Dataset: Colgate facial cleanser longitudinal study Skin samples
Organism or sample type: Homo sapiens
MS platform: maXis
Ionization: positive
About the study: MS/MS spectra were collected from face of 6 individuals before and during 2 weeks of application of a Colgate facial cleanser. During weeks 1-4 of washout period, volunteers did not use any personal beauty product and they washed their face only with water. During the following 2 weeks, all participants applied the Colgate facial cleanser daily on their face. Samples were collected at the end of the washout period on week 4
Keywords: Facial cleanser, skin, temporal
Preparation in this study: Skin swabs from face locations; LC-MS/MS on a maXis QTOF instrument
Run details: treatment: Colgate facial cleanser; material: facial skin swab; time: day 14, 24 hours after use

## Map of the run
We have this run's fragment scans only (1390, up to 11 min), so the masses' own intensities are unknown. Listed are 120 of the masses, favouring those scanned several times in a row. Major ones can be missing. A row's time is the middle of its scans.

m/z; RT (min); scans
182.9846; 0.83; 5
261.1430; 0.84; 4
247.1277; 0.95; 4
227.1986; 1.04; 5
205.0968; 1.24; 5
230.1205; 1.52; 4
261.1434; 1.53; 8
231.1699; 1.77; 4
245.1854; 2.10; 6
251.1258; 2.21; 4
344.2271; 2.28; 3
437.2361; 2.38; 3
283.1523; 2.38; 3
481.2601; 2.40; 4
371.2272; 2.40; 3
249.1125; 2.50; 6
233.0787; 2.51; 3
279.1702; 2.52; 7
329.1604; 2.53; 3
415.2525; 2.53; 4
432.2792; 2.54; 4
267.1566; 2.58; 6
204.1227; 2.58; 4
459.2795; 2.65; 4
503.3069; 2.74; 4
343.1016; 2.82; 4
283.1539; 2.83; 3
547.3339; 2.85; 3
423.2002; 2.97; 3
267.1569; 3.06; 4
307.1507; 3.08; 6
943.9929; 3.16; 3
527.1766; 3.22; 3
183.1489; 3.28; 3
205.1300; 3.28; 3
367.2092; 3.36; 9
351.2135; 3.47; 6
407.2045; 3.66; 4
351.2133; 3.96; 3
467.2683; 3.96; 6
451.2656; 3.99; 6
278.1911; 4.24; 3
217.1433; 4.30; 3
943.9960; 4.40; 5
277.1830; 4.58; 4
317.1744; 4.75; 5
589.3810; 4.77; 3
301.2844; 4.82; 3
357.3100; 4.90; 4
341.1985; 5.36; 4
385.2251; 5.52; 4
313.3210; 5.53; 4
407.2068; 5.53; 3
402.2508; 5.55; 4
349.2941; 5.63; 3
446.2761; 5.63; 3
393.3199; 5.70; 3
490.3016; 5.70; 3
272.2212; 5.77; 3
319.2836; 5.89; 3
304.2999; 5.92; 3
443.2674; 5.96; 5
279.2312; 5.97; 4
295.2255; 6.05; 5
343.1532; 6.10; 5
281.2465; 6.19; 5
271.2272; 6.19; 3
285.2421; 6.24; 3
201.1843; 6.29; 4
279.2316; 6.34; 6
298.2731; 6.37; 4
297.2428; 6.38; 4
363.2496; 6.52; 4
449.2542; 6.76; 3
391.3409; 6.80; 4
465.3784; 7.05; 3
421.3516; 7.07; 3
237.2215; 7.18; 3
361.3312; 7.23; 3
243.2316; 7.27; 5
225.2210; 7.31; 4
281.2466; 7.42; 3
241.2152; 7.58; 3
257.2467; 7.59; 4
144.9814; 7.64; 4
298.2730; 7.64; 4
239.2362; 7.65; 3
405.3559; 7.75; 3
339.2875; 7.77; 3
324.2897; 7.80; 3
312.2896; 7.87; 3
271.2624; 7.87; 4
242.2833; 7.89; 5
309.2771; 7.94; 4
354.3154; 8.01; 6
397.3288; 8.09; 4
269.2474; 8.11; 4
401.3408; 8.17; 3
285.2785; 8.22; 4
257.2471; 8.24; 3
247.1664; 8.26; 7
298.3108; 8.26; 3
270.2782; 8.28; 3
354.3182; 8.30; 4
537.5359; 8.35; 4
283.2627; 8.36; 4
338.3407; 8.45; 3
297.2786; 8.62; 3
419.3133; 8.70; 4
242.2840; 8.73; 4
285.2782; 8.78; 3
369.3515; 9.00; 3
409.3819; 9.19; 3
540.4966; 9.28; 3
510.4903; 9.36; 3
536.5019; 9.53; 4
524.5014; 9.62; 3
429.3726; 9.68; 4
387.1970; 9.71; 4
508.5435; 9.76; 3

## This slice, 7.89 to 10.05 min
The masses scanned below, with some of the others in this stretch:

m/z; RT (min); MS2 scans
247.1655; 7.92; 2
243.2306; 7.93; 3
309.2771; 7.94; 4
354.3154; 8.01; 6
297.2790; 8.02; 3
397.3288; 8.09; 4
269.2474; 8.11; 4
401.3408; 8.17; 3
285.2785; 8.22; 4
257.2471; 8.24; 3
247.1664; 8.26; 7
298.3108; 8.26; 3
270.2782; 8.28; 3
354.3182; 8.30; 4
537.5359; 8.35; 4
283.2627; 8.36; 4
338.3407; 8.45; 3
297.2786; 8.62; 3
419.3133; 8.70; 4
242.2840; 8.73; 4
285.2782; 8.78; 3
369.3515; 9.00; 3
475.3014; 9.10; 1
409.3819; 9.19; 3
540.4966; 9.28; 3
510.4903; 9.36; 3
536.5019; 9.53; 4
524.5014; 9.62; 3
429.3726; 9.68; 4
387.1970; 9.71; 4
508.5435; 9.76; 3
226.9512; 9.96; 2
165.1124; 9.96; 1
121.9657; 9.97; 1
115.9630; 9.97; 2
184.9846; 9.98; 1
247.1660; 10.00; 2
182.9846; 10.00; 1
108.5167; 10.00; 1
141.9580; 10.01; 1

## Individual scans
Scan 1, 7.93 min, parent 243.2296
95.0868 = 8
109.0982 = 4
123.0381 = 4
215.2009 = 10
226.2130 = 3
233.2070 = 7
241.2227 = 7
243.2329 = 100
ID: Best ion formula, uncertain: C15H31O2+. A better scan would help confirm this.

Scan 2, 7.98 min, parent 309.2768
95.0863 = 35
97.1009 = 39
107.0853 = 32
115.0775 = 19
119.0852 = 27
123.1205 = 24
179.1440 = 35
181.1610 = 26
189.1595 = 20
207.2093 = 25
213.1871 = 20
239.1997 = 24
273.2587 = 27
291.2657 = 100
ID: Tentatively the lipid FA 20:2 (C20H36O2, [M+H]+).

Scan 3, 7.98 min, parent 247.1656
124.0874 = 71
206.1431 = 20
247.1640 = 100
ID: The ion is C12H19N6+. A better scan would help confirm this. Estimated probability 0.97.
Assigned peaks: 247.1640: precursor | 124.0874: C6H10N3+

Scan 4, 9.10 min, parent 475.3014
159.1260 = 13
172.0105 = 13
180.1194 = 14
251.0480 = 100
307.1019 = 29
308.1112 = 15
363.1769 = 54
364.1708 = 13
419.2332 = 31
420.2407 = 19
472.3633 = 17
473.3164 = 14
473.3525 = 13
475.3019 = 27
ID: Best ion formula, uncertain: C28H44O4P+. Some main peaks are unassigned, so the spectrum may be mixed.

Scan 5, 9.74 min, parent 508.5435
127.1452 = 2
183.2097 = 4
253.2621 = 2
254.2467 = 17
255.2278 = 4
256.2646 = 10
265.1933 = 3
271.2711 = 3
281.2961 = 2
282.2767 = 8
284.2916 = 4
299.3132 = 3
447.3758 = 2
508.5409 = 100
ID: Best ion formula, uncertain: C34H70NO+. Estimated probability 0.60.
Structure candidates for C34H69NO [M+H]+, most likely first: 0.18 N-octadecylhexadecanamide, CCCCCCCCCCCCCCCCCCNC(=O)CCCCCCCCCCCCCCC | 0.06 N-hexadecyloctadecanamide, CCCCCCCCCCCCCCCCCC(=O)NCCCCCCCCCCCCCCCC | 0.76 none of these
Assigned peaks: 508.5409: precursor | 282.2767: C18H36NO+ | 256.2646: C16H34NO+ | 254.2467: C16H32NO+ | 183.2097: C13H27+

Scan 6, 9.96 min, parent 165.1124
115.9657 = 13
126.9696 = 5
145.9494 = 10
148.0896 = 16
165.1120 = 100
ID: Best ion formula, uncertain: C8H13N4+. A better scan would help confirm this.

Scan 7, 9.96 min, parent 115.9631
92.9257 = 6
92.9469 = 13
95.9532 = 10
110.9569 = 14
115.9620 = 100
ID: Reads as inorganic or metal-containing ion. Estimated probability 0.80.

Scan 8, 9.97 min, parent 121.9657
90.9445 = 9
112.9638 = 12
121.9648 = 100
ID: Reads as inorganic or metal-containing ion. A better scan would help confirm this. Estimated probability 0.66.

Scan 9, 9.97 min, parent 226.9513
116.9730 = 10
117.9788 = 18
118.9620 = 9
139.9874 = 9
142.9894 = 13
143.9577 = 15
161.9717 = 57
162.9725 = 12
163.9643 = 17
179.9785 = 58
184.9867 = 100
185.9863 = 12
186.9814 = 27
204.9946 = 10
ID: Reads as salt cluster ion. Estimated probability 0.80.

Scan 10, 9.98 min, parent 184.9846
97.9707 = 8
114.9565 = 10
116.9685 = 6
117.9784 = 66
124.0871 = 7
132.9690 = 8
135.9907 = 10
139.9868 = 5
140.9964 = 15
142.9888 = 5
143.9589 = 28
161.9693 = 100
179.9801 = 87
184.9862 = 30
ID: Reads as inorganic or metal-containing ion. Estimated probability 0.80.

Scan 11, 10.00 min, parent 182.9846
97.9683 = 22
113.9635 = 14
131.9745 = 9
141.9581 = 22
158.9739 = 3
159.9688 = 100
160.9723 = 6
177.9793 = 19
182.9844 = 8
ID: Reads as inorganic or metal-containing ion. Estimated probability 0.80.

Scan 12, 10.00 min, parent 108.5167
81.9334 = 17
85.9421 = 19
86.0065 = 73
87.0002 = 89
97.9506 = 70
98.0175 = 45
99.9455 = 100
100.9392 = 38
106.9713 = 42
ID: Reads as inorganic or metal-containing ion. A better scan would help confirm this. Estimated probability 0.76.

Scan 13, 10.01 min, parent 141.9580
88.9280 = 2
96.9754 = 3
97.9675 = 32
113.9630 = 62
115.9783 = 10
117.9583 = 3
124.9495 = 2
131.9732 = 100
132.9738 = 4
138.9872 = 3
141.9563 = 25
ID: Reads as inorganic or metal-containing ion. Estimated probability 0.80.

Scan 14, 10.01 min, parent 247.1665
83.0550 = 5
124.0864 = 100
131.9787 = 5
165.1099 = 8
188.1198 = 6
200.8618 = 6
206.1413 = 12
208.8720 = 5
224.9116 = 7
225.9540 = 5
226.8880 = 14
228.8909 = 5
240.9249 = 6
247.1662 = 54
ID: The ion is C12H19N6+. A better scan would help confirm this. Estimated probability 0.92.
Assigned peaks: 247.1662: precursor | 206.1413: C10H16N5+ (loss of C2H3N) | 124.0864: C6H10N3+

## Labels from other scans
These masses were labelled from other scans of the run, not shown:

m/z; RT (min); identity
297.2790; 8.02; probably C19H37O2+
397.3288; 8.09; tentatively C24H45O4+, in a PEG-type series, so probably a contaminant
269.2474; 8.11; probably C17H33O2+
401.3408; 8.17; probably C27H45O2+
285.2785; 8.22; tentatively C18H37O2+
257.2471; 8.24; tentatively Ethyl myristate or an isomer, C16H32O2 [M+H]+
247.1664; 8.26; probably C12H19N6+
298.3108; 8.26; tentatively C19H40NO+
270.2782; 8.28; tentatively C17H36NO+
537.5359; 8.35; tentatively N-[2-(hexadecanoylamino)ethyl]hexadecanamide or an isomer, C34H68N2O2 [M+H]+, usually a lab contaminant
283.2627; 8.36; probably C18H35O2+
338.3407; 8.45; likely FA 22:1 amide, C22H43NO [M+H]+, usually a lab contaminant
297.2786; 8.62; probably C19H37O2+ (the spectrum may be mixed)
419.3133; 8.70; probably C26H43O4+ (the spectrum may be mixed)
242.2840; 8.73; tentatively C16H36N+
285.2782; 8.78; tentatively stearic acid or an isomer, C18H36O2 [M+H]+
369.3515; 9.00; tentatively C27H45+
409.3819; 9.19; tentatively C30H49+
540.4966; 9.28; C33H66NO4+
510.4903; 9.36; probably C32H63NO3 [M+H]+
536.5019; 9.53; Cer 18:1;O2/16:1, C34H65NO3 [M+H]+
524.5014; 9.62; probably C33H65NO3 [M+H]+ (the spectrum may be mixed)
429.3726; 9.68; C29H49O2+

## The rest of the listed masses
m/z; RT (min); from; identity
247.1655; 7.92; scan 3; probably C12H19N6+
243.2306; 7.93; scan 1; tentatively C15H31O2+
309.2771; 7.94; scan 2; tentatively FA 20:2, C20H36O2 [M+H]+, though it lies in a PEG-type series
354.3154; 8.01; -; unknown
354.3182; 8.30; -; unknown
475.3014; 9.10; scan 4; tentatively C28H44O4P+ (the spectrum may be mixed)
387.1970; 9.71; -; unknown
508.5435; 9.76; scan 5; tentatively C34H70NO+
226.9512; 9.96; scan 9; probably a salt cluster ion
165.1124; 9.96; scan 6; tentatively C8H13N4+
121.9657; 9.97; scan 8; probably an inorganic or metal-containing ion
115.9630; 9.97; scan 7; probably an inorganic or metal-containing ion
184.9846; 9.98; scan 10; probably an inorganic or metal-containing ion
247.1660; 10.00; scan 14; probably C12H19N6+
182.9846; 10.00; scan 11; probably an inorganic or metal-containing ion
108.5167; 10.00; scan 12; probably an inorganic or metal-containing ion
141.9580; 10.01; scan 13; probably an inorganic or metal-containing ion